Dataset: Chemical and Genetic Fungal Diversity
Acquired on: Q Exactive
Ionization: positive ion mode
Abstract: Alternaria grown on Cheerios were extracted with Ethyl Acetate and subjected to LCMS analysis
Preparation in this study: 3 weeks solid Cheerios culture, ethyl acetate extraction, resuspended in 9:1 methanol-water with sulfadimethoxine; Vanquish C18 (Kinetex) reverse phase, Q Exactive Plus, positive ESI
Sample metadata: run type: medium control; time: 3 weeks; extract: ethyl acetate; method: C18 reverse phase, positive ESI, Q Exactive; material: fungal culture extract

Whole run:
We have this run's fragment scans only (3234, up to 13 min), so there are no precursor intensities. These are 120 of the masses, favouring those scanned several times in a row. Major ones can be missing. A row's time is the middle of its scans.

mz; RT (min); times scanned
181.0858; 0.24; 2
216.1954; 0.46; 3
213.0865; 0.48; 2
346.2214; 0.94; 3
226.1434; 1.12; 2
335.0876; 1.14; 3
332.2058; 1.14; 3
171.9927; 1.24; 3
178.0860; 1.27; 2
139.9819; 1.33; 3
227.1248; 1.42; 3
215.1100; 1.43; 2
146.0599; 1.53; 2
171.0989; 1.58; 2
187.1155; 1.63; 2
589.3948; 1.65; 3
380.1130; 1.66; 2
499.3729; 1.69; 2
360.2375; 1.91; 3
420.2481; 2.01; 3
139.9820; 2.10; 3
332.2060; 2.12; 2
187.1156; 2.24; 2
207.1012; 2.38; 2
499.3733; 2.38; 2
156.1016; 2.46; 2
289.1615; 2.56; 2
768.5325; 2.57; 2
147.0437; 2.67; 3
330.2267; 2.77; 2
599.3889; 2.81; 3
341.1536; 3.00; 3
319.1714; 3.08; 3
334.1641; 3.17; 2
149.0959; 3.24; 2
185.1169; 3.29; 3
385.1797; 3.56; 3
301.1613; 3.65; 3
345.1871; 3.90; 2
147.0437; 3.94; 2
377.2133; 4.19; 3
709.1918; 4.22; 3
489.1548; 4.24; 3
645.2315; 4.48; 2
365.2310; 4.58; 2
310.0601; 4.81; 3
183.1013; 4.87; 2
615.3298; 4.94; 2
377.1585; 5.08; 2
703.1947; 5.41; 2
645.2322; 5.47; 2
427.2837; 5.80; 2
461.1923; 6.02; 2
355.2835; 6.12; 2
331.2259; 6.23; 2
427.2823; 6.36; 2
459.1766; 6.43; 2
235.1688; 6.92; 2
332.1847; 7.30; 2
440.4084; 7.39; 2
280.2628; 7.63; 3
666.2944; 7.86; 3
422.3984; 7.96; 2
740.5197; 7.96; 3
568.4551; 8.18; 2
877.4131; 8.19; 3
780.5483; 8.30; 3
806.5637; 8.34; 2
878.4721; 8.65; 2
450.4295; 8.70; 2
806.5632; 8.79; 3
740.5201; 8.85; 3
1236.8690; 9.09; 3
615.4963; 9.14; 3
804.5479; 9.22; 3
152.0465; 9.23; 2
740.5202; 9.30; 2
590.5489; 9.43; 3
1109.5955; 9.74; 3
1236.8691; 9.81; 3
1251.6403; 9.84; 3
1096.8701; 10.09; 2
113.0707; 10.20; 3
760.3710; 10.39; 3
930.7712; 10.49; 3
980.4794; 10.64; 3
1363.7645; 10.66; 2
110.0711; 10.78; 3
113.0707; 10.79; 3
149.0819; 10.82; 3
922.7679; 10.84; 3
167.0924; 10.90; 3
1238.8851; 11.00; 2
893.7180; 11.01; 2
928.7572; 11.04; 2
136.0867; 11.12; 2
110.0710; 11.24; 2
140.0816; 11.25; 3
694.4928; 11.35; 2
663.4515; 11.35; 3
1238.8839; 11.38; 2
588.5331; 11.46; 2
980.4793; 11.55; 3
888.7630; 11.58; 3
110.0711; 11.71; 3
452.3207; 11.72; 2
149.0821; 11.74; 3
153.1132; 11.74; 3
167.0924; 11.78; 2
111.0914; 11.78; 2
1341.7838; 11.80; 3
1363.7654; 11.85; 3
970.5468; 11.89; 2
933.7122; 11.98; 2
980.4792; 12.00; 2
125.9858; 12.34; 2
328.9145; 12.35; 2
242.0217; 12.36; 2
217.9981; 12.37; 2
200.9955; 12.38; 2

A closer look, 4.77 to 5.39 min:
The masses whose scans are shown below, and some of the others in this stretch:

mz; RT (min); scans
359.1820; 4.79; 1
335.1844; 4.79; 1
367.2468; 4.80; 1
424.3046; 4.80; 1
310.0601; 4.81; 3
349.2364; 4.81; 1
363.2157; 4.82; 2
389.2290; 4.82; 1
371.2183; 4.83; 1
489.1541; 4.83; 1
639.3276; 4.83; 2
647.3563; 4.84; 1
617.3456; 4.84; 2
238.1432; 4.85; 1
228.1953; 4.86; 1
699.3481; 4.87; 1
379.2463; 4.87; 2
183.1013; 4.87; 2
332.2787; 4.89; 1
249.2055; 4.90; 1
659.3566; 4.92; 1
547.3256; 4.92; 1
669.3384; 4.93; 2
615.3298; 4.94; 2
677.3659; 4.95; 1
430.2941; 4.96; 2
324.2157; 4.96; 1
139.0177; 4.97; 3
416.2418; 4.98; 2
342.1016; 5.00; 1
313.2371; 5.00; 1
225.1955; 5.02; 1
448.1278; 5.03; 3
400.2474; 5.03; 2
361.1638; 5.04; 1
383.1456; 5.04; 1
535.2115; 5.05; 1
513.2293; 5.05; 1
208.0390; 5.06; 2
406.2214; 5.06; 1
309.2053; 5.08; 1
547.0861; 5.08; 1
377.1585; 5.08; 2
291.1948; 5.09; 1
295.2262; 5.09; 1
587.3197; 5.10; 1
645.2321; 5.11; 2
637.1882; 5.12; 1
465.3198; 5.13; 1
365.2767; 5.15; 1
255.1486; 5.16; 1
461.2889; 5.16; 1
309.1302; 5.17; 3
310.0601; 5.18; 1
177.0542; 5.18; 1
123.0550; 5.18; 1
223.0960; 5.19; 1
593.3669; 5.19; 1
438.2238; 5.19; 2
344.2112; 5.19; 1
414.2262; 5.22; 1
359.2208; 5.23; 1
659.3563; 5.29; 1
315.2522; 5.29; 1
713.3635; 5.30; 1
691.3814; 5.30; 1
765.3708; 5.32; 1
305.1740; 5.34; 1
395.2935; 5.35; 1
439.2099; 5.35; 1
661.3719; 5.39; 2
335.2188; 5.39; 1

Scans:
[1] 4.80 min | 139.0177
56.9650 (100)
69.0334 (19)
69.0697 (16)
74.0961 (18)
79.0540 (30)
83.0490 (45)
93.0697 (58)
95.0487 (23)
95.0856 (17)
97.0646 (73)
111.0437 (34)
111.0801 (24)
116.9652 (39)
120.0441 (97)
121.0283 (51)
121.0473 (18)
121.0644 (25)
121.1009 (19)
Probably not a sample metabolite as such: calcium adduct ion, CaC4H7N2O+. This scan alone may not settle the call.

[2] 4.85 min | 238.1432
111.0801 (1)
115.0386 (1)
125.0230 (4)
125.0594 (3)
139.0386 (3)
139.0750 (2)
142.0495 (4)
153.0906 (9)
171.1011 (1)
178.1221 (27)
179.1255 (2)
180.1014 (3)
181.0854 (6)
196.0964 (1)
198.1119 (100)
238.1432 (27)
The ion is C13H20NO3+.
Annotated peaks: m/z 238.1432 C13H20NO3+ (precursor) | m/z 198.1119 C10H16NO3+ (C3H4 lost) | m/z 181.0854 C10H13O3+ (C3H7N lost) | m/z 178.1221 C11H16NO+ (C2H4O2 lost) | m/z 153.0906 C9H13O2+ (C4H7NO lost)

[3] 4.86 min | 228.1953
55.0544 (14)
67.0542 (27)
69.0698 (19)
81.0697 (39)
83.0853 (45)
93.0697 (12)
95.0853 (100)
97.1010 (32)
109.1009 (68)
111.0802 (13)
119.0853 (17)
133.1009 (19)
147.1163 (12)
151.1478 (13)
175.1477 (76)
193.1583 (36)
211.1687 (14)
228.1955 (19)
The ion is C13H26NO2+. Likely class: Fatty Acyls.
Annotated peaks: m/z 228.1955 C13H26NO2+ (precursor) | m/z 211.1687 C13H23O2+ (NH3 lost) | m/z 193.1583 C13H21O+ (H2O + NH3 lost) | m/z 175.1477 C13H19+ (2 H2O + NH3 lost) | m/z 151.1478 C11H19+ (C2H7NO2 lost) | m/z 147.1163 C11H15+ | m/z 133.1009 C10H13+ | m/z 119.0853 C9H11+ | m/z 111.0802 C7H11O+ | m/z 109.1009 C8H13+ | m/z 97.1010 C7H13+ | m/z 95.0853 C7H11+ | m/z 93.0697 C7H9+ | m/z 83.0853 C6H11+ | m/z 81.0697 C6H9+ | m/z 69.0698 C5H9+ | m/z 67.0542 C5H7+ | m/z 55.0544 C4H7+

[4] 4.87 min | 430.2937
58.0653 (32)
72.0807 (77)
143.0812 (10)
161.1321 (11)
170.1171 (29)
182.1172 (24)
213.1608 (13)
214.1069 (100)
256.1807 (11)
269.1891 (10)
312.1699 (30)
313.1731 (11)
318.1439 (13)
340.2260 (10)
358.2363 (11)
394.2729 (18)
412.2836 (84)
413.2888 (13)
The ion is C26H40NO4+.
Annotated peaks: m/z 412.2836 C26H38NO3+ (H2O lost) | m/z 394.2729 C26H36NO2+ (2 H2O lost) | m/z 358.2363 C22H32NO3+ (C4H8O lost) | m/z 340.2260 C22H30NO2+ (C4H10O2 lost) | m/z 269.1891 C19H25O+ | m/z 256.1807 C18H24O+• | m/z 214.1069 C10H16NO4+ | m/z 182.1172 C10H16NO2+ | m/z 170.1171 C9H16NO2+ | m/z 161.1321 C12H17+ | m/z 72.0807 C4H10N+ | m/z 58.0653 C3H8N+

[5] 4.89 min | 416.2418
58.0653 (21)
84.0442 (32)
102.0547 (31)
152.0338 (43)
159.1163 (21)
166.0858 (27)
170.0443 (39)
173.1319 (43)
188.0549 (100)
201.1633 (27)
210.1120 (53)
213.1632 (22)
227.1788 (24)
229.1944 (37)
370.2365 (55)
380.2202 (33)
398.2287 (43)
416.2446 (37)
C24H34NO5+; most likely C24H33NO5 as [M+H]+. No structure assigned.
Annotated peaks: m/z 416.2446 C24H34NO5+ (precursor) | m/z 380.2202 C24H30NO3+ (2 H2O lost) | m/z 370.2365 C23H32NO3+ (CH2O2 lost) | m/z 229.1944 C17H25+ | m/z 227.1788 C17H23+ | m/z 213.1632 C16H21+ | m/z 210.1120 C11H16NO3+ | m/z 201.1633 C15H21+ | m/z 188.0549 C7H10NO5+ | m/z 173.1319 C13H17+ | m/z 170.0443 C7H8NO4+ | m/z 166.0858 C9H12NO2+ | m/z 159.1163 C12H15+ | m/z 152.0338 C7H6NO3+ | m/z 102.0547 C4H8NO2+ | m/z 84.0442 C4H6NO+ | m/z 58.0653 C3H8N+

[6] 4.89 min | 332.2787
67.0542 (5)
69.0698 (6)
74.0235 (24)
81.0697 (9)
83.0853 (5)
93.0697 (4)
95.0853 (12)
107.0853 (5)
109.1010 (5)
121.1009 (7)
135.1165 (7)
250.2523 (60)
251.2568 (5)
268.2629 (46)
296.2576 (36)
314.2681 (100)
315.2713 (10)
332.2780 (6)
C18H38NO4+; most likely C18H37NO4 as [M+H]+. No structure assigned. Likely class: Fatty Acyls.
Annotated peaks: m/z 332.2780 C18H38NO4+ (precursor) | m/z 314.2681 C18H36NO3+ (H2O lost) | m/z 296.2576 C18H34NO2+ (2 H2O lost) | m/z 268.2629 C17H34NO+ (CH2O2 + H2O lost) | m/z 250.2523 C17H32N+ | m/z 135.1165 C10H15+ | m/z 121.1009 C9H13+ | m/z 109.1010 C8H13+ | m/z 107.0853 C8H11+ | m/z 95.0853 C7H11+ | m/z 93.0697 C7H9+ | m/z 83.0853 C6H11+ | m/z 81.0697 C6H9+ | m/z 74.0235 C2H4NO2+ | m/z 69.0698 C5H9+ | m/z 67.0542 C5H7+
Chance of each structure for C18H37NO4 [M+H]+: Simplifungin, CCCCCCC(O)CCCCCCCCC(O)C(N)C(=O)O, p=0.10 | CCCCCCCCCCCCCC(O)CC(O)C(N)C(=O)O (in silico), p=0.03 | none of these, p=0.87

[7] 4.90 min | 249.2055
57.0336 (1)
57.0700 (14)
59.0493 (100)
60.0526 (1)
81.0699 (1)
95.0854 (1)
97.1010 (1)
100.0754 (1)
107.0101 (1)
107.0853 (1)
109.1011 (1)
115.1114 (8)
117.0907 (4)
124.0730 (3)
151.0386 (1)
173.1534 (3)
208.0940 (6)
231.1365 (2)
C13H29O4+; most likely C13H28O4 as [M+H]+. No structure assigned. Likely class: Organooxygen compounds.
Annotated peaks: m/z 115.1114 C7H15O+ | m/z 59.0493 C3H7O+ | m/z 57.0700 C4H9+
Chance of each structure for C13H28O4 [M+H]+: Tri(propylene glycol) butyl ether, CCCCOCC(C)OCC(C)OCC(C)O, p=0.11 | 2-[2-(2-butoxypropoxy)propoxy]propan-1-ol, CCCCOC(C)COC(C)COC(C)CO, p=0.04 | 3-[3-(3-butoxypropoxy)propoxy]propan-1-ol, CCCCOCCCOCCCOCCCO, p=0.03 | none of these, p=0.82

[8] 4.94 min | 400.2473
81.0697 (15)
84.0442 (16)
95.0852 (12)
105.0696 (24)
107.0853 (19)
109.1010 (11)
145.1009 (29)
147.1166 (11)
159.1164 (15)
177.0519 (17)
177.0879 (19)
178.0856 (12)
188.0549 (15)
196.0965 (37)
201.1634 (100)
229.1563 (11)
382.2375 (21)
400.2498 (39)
Level 3: C24H33NO4 | [M+H]+ | Altersetin or isomer | CC=CC=CC1C=CC2CC(C)CCC2C1(C)C(O)=C1C(=O)C(C(C)O)N=C1O Could also be CC=CC=CC1C=CC2CC(C)CCC2C1(C)C(=O)c1c(O)[nH]c(C(C)O)c1O. Compound class: Pyrrolines.
Annotated peaks: m/z 400.2498 C24H34NO4+ (precursor) | m/z 382.2375 C24H32NO3+ (H2O lost) | m/z 201.1634 C15H21+ | m/z 196.0965 C10H14NO3+ | m/z 178.0856 C10H12NO2+ | m/z 159.1164 C12H15+ | m/z 147.1166 C11H15+ | m/z 145.1009 C11H13+ | m/z 109.1010 C8H13+ | m/z 107.0853 C8H11+ | m/z 105.0696 C8H9+ | m/z 95.0852 C7H11+ | m/z 84.0442 C4H6NO+ | m/z 81.0697 C6H9+

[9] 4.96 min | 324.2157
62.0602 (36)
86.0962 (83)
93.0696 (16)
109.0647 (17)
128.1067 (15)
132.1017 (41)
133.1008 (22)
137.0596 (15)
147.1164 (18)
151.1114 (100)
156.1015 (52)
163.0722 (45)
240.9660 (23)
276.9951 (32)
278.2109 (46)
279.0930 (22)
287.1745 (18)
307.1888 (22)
The ion is C18H30NO4+. Likely class: Carboxylic acids and derivatives.
Annotated peaks: m/z 307.1888 C18H27O4+ (NH3 lost) | m/z 278.2109 C17H28NO2+ (CH2O2 lost) | m/z 156.1015 C8H14NO2+ | m/z 151.1114 C10H15O+ | m/z 147.1164 C11H15+ | m/z 137.0596 C8H9O2+ | m/z 133.1008 C10H13+ | m/z 132.1017 C6H14NO2+ | m/z 128.1067 C7H14NO+ | m/z 109.0647 C7H9O+ | m/z 93.0696 C7H9+ | m/z 86.0962 C5H12N+ | m/z 62.0602 C2H8NO+

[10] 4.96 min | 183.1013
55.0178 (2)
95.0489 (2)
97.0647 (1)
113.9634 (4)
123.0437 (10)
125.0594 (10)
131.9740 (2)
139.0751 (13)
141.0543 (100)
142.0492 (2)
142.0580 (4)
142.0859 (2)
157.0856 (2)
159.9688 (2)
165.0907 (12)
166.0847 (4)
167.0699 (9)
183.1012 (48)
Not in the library, but it fragments like 2-Methyl-5-(prop-1-en-2-yl)cyclohex-3-enone (C=C(C)C1C=CC(C)C(=O)C1) offset by +31.9898 = +O2. So [M+H]+ of C10H14O3. Treat the relationship as a lead only.
Annotated peaks: m/z 183.1012 C10H15O3+ (precursor) | m/z 165.0907 C10H13O2+ (H2O lost) | m/z 141.0543 C7H9O3+ (C3H6 lost) | m/z 139.0751 C8H11O2+ (C2H4O lost) | m/z 125.0594 C7H9O2+ (C3H6O lost) | m/z 123.0437 C7H7O2+ (C3H8O lost) | m/z 95.0489 C6H7O+ (C4H8O2 lost)

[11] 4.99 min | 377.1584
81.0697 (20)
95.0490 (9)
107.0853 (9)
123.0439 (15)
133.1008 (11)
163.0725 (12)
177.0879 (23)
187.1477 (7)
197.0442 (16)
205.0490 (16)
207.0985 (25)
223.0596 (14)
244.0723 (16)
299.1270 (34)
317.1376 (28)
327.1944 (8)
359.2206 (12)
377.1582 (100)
The ion is C20H25O7+.
Annotated peaks: m/z 377.1582 C20H25O7+ (precursor) | m/z 317.1376 C18H21O5+ (C2H4O2 lost) | m/z 299.1270 C18H19O4+ (C2H6O3 lost) | m/z 244.0723 C14H12O4+• | m/z 223.0596 C11H11O5+ | m/z 205.0490 C11H9O4+ | m/z 197.0442 C9H9O5+ | m/z 187.1477 C14H19+ | m/z 133.1008 C10H13+ | m/z 123.0439 C7H7O2+ | m/z 107.0853 C8H11+ | m/z 95.0490 C6H7O+ | m/z 81.0697 C6H9+

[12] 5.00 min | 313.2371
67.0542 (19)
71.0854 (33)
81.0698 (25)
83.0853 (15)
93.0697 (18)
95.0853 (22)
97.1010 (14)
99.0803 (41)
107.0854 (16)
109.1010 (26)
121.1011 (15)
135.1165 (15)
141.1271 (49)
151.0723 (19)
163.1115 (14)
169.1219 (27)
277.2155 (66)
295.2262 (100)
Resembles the [M+H]+ spectrum of FA 18:2;O (m/z 297.2424); the precursor differs by +O. Formula C18H32O4, [M+H]+. The scaffold is a hypothesis.
Annotated peaks: m/z 295.2262 C18H31O3+ (H2O lost) | m/z 277.2155 C18H29O2+ (2 H2O lost) | m/z 169.1219 C10H17O2+ | m/z 163.1115 C11H15O+ | m/z 135.1165 C10H15+ | m/z 121.1011 C9H13+ | m/z 109.1010 C8H13+ | m/z 107.0854 C8H11+ | m/z 99.0803 C6H11O+ | m/z 97.1010 C7H13+ | m/z 95.0853 C7H11+ | m/z 93.0697 C7H9+ | m/z 83.0853 C6H11+ | m/z 81.0698 C6H9+ | m/z 71.0854 C5H11+ | m/z 67.0542 C5H7+

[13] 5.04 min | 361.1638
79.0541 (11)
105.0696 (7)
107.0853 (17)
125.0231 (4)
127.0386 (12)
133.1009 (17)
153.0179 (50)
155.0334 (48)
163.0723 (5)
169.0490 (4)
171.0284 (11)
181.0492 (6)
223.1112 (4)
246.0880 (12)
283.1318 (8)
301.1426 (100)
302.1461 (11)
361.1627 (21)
C20H25O6+; most likely C20H24O6 as [M+H]+. No structure assigned.
Annotated peaks: m/z 361.1627 C20H25O6+ (precursor) | m/z 301.1426 C18H21O4+ (C2H4O2 lost) | m/z 283.1318 C18H19O3+ (C2H6O3 lost) | m/z 246.0880 C14H14O4+• | m/z 181.0492 C9H9O4+ | m/z 171.0284 C7H7O5+ | m/z 169.0490 C8H9O4+ | m/z 155.0334 C7H7O4+ | m/z 153.0179 C7H5O4+ | m/z 133.1009 C10H13+ | m/z 127.0386 C6H7O3+ | m/z 125.0231 C6H5O3+ | m/z 107.0853 C8H11+ | m/z 105.0696 C8H9+ | m/z 79.0541 C6H7+

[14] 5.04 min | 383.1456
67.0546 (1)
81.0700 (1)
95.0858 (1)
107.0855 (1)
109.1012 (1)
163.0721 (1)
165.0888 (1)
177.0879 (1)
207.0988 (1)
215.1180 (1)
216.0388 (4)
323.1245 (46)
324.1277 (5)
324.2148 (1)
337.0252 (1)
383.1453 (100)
Appears at about the same time as scan 13, and the two masses fit one molecule, C20H24O6, as [M+H]+ there and [M+Na]+ here. The ion is then C20H24NaO6+.
Annotated peaks: m/z 383.1453 C20H24NaO6+ (precursor) | m/z 323.1245 C18H20NaO4+ (C2H4O2 lost)

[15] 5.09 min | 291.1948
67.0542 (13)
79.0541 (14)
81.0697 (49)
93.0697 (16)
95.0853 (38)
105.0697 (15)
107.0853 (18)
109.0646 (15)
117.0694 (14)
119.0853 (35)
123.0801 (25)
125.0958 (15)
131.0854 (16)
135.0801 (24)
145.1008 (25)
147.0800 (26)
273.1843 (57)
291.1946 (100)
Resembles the [M+H-2H2O]+ spectrum of FA 18:2;O3 (m/z 293.2111); the precursor differs by -H2. That gives C18H27O3+. The link is tentative.
Annotated peaks: m/z 291.1946 C18H27O3+ (precursor) | m/z 273.1843 C18H25O2+ (H2O lost) | m/z 147.0800 C10H11O+ | m/z 145.1008 C11H13+ | m/z 135.0801 C9H11O+ | m/z 131.0854 C10H11+ | m/z 125.0958 C8H13O+ | m/z 123.0801 C8H11O+ | m/z 119.0853 C9H11+ | m/z 117.0694 C9H9+ | m/z 109.0646 C7H9O+ | m/z 107.0853 C8H11+ | m/z 105.0697 C8H9+ | m/z 95.0853 C7H11+ | m/z 93.0697 C7H9+ | m/z 81.0697 C6H9+ | m/z 79.0541 C6H7+ | m/z 67.0542 C5H7+

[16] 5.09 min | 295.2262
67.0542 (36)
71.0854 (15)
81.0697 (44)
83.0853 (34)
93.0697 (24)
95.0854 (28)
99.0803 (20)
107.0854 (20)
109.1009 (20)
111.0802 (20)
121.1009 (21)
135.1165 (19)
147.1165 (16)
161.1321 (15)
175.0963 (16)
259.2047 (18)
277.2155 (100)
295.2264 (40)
The ion is C18H31O3+.
Annotated peaks: m/z 295.2264 C18H31O3+ (precursor) | m/z 277.2155 C18H29O2+ (H2O lost) | m/z 259.2047 C18H27O+ (2 H2O lost) | m/z 161.1321 C12H17+ | m/z 147.1165 C11H15+ | m/z 135.1165 C10H15+ | m/z 121.1009 C9H13+ | m/z 111.0802 C7H11O+ | m/z 109.1009 C8H13+ | m/z 107.0854 C8H11+ | m/z 99.0803 C6H11O+ | m/z 95.0854 C7H11+ | m/z 93.0697 C7H9+ | m/z 83.0853 C6H11+ | m/z 81.0697 C6H9+ | m/z 71.0854 C5H11+ | m/z 67.0542 C5H7+

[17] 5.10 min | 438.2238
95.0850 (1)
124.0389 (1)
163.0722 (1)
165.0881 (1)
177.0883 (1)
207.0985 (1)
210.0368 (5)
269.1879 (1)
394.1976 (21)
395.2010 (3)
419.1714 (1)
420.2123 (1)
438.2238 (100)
C24H33NNaO5+; most likely C24H33NO5 as [M+Na]+. No structure assigned.
Annotated peaks: m/z 438.2238 C24H33NNaO5+ (precursor) | m/z 394.1976 C22H29NNaO4+ (C2H4O lost) | m/z 210.0368 C7H9NNaO5+ | m/z 177.0883 C9H14NaO2+ | m/z 163.0722 C8H12NaO2+ | m/z 124.0389 C6H6NO2+

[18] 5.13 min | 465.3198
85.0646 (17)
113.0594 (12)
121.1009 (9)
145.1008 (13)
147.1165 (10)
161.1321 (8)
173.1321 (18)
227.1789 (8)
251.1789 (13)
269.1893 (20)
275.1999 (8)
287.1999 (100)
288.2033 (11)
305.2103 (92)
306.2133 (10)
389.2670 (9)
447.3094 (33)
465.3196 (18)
The ion is C27H45O6+. Likely class: Steroids and steroid derivatives.
Annotated peaks: m/z 465.3196 C27H45O6+ (precursor) | m/z 447.3094 C27H43O5+ (H2O lost) | m/z 389.2670 C24H37O4+ (C3H8O2 lost) | m/z 305.2103 C19H29O3+ | m/z 287.1999 C19H27O2+ | m/z 275.1999 C18H27O2+ | m/z 251.1789 C19H23+ | m/z 227.1789 C17H23+ | m/z 173.1321 C13H17+ | m/z 161.1321 C12H17+ | m/z 147.1165 C11H15+ | m/z 145.1008 C11H13+ | m/z 121.1009 C9H13+ | m/z 113.0594 C6H9O2+ | m/z 85.0646 C5H9O+

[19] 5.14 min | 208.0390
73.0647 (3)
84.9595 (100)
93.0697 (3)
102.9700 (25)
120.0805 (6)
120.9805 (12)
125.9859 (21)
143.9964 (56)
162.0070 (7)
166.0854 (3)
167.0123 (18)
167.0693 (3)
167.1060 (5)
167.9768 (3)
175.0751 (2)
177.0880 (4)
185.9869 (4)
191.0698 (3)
Probably not a sample metabolite as such: calcium adduct ion, CaC7H10N3O2+.

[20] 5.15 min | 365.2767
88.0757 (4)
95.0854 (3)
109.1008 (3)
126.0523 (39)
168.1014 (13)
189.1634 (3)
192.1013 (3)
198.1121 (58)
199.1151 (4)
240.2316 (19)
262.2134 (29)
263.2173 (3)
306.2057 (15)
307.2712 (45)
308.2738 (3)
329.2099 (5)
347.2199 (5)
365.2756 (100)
Tentatively Lauramidopropyl betaine, CCCCCCCCCCCC(=O)NCCC[N+](C)(C)CC(=O)[O-] or a related isomer (C19H38N2O3, [M+Na]+).
Annotated peaks: m/z 365.2756 C19H38N2NaO3+ (precursor) | m/z 307.2712 C17H36N2NaO+ (C2H2O2 lost) | m/z 262.2134 C15H29NNaO+ | m/z 240.2316 C15H30NO+ | m/z 198.1121 C10H16NO3+ | m/z 189.1634 C14H21+ | m/z 168.1014 C9H14NO2+ | m/z 126.0523 C4H9NNaO2+ | m/z 109.1008 C8H13+ | m/z 95.0854 C7H11+ | m/z 88.0757 C4H10NO+

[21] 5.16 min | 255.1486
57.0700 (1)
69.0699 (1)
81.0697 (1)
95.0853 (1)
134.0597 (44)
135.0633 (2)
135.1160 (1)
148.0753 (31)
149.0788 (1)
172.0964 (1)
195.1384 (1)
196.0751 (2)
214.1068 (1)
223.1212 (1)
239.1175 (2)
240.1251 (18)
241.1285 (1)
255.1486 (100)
[M+H]+ of C16H18N2O; best candidate, uncertain: N,N-dimethyl-4-[4-(methylamino)benzoyl]aniline, CNc1ccc(C(=O)c2ccc(N(C)C)cc2)cc1. Likely class: Benzene and substituted derivatives.
Annotated peaks: m/z 255.1486 C16H19N2O+ (precursor) | m/z 240.1251 C15H16N2O+• | m/z 148.0753 C9H10NO+ | m/z 134.0597 C8H8NO+
Chance of each structure for C16H18N2O [M+H]+: N,N-dimethyl-4-[4-(methylamino)benzoyl]aniline, CNc1ccc(C(=O)c2ccc(N(C)C)cc2)cc1, p=0.64 | none of these, p=0.36

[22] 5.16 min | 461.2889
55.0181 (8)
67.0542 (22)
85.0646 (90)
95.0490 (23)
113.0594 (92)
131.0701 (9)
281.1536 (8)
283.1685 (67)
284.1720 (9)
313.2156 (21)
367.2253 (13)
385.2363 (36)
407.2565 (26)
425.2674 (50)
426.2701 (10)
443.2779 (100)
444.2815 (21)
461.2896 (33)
The ion is C27H41O6+.
Annotated peaks: m/z 461.2896 C27H41O6+ (precursor) | m/z 443.2779 C27H39O5+ (H2O lost) | m/z 425.2674 C27H37O4+ (2 H2O lost) | m/z 407.2565 C27H35O3+ (3 H2O lost) | m/z 385.2363 C24H33O4+ (C3H8O2 lost) | m/z 367.2253 C24H31O3+ | m/z 313.2156 C21H29O2+ | m/z 283.1685 C19H23O2+ | m/z 131.0701 C6H11O3+ | m/z 113.0594 C6H9O2+ | m/z 95.0490 C6H7O+ | m/z 85.0646 C5H9O+ | m/z 67.0542 C5H7+ | m/z 55.0181 C3H3O+

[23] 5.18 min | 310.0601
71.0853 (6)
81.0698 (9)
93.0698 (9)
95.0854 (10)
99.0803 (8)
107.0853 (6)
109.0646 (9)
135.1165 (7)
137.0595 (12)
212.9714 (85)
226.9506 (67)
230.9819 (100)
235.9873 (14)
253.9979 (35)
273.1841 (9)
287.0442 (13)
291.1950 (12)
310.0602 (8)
Likely inorganic or metal-containing ion.

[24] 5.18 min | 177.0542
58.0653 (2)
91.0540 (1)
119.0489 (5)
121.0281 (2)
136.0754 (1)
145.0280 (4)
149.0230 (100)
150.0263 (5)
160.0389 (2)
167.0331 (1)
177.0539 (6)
The ion is C10H9O3+. Possibly formed in the source.
Annotated peaks: m/z 177.0539 C10H9O3+ (precursor) | m/z 149.0230 C8H5O3+ (C2H4 lost) | m/z 119.0489 C8H7O+ (C2H2O2 lost)

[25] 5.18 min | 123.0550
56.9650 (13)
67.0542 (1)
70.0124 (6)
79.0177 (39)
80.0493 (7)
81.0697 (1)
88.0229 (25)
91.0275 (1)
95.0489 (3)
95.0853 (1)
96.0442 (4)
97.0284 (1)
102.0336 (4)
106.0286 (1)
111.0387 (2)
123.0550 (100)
The ion is C6H7N2O+. Possibly formed in the source.

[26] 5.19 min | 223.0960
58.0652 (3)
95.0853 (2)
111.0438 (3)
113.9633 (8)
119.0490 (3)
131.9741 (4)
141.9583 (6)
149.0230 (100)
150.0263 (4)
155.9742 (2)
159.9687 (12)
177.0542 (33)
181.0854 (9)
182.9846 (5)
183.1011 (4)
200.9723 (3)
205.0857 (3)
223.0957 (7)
[M+H]+ of C12H14O4; best candidate, uncertain: Diethyl phthalate, CCOC(=O)c1ccccc1C(=O)OCC.
Annotated peaks: m/z 223.0957 C12H15O4+ (precursor) | m/z 181.0854 C10H13O3+ (C2H2O lost) | m/z 177.0542 C10H9O3+ (C2H6O lost) | m/z 149.0230 C8H5O3+ (C4H10O lost)
Chance of each structure for C12H14O4 [M+H]+: Diethyl phthalate, CCOC(=O)c1ccccc1C(=O)OCC, p=0.65 | none of these, p=0.35

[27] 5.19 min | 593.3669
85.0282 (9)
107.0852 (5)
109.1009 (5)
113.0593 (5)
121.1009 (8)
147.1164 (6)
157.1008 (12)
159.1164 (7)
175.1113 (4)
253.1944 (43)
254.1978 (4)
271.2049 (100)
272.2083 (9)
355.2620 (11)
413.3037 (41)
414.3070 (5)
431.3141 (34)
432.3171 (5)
C33H53O9+; most likely C33H52O9 as [M+H]+. No structure assigned. Likely class: Steroids and steroid derivatives.
Annotated peaks: m/z 431.3141 C27H43O4+ | m/z 413.3037 C27H41O3+ | m/z 355.2620 C24H35O2+ | m/z 271.2049 C19H27O+ | m/z 253.1944 C19H25+ | m/z 175.1113 C12H15O+ | m/z 159.1164 C12H15+ | m/z 157.1008 C12H13+ | m/z 147.1164 C11H15+ | m/z 121.1009 C9H13+ | m/z 113.0593 C6H9O2+ | m/z 109.1009 C8H13+ | m/z 107.0852 C8H11+ | m/z 85.0282 C4H5O2+

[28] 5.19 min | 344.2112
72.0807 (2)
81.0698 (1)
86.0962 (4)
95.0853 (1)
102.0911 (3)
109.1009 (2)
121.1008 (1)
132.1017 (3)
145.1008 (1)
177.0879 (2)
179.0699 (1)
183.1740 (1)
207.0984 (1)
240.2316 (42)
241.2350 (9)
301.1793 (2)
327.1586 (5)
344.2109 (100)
Fragments with one fitting formula: 132.1017 C6H14NO2+, 109.1009 C8H13+, 102.0911 C5H12NO+, 86.0962 C5H12N+. Formula: undetermined. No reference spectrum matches.

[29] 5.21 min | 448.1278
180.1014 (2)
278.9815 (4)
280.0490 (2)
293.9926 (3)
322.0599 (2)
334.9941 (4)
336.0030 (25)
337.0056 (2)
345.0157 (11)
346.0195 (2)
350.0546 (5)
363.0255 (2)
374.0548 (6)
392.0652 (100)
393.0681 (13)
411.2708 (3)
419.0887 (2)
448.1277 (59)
Likely metal adduct ion.

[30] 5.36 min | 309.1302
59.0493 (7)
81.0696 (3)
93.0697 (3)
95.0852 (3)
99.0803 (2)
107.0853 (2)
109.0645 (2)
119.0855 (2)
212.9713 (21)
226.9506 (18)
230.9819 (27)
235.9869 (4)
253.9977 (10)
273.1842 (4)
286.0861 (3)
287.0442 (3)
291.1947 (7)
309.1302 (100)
Fragments with one fitting formula: 119.0855 C9H11+, 109.0645 C7H9O+, 107.0853 C8H11+, 99.0803 C6H11O+, 95.0852 C7H11+, 93.0697 C7H9+, 81.0696 C6H9+, 59.0493 C3H7O+. Formula: undetermined. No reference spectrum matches.

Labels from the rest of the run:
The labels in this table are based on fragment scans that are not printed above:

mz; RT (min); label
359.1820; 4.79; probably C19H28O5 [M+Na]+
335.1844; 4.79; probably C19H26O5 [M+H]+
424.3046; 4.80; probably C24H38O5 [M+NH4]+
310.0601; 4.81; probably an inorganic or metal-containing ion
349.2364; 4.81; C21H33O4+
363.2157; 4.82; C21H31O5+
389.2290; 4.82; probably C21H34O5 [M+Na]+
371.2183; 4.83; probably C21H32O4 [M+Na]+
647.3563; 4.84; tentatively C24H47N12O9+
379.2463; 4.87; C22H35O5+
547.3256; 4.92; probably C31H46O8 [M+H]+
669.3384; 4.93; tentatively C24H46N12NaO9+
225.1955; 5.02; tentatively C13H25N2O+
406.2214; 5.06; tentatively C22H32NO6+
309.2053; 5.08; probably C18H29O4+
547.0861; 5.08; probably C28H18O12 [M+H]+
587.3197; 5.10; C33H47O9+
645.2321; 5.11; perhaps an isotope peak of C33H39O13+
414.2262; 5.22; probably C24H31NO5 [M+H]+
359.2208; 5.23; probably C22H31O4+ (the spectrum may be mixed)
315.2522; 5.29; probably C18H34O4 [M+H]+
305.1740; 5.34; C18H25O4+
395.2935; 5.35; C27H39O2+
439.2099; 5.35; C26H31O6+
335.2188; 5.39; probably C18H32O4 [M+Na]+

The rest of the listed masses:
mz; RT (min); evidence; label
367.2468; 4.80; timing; probably [M+H]+ of the molecule that gives 389.2290 (C21H34O5)
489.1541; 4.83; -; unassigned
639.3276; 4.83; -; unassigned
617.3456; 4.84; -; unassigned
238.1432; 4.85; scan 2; C13H20NO3+
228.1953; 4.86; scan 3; C13H26NO2+
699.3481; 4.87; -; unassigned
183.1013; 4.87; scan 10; probably C10H14O3 [M+H]+
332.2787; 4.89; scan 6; probably C18H37NO4 [M+H]+
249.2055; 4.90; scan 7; probably C13H28O4 [M+H]+
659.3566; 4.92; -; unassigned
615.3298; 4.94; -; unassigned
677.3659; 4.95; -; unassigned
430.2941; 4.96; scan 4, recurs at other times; C26H40NO4+ (perhaps background, or a peak's tail)
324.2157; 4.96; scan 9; C18H30NO4+
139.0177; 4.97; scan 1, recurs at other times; probably a calcium adduct ion (perhaps background, or a peak's tail)
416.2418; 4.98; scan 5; probably C24H33NO5 [M+H]+
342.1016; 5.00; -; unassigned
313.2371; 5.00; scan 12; probably C18H32O4 [M+H]+
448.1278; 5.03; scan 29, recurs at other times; probably a metal adduct ion (perhaps background, or a peak's tail)
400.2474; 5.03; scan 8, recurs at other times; tentatively Altersetin or an isomer, C24H33NO4 [M+H]+ (perhaps background, or a peak's tail)
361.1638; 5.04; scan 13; probably C20H24O6 [M+H]+
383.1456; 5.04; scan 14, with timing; probably [M+Na]+ of the molecule that gives 361.1638 (C20H24O6)
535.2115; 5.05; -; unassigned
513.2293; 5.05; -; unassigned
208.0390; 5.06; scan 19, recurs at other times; probably a calcium adduct ion (perhaps background, or a peak's tail)
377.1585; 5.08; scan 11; C20H25O7+
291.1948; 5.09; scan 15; C18H27O3+
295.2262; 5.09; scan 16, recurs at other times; C18H31O3+ (perhaps background, or a peak's tail)
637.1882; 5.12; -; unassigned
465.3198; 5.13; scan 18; C27H45O6+
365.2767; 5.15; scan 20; tentatively Lauramidopropyl betaine or an isomer, C19H38N2O3 [M+Na]+, usually a lab contaminant
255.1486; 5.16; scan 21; tentatively N,N-dimethyl-4-[4-(methylamino)benzoyl]aniline, C16H18N2O [M+H]+, usually a lab contaminant
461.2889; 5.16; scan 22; C27H41O6+
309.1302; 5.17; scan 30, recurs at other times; unassigned (perhaps background, or a peak's tail)
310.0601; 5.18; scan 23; probably an inorganic or metal-containing ion
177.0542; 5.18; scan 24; C10H9O3+
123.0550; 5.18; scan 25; probably C6H7N2O+
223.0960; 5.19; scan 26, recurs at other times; tentatively Diethyl phthalate, C12H14O4 [M+H]+, usually a lab contaminant (perhaps background, or a peak's tail)
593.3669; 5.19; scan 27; probably C33H52O9 [M+H]+
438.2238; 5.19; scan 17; probably C24H33NO5 [M+Na]+
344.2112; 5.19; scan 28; unassigned
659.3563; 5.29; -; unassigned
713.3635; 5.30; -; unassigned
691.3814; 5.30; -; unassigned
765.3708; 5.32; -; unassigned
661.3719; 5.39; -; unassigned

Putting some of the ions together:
- At 4.82 min, 2 masses probably come from one molecule, C21H34O5: 389.2290 [M+Na]+ and 367.2468 [M+H]+.
- At 5.04 min, 2 masses probably come from one molecule, C20H24O6: 361.1638 [M+H]+ and 383.1456 [M+Na]+.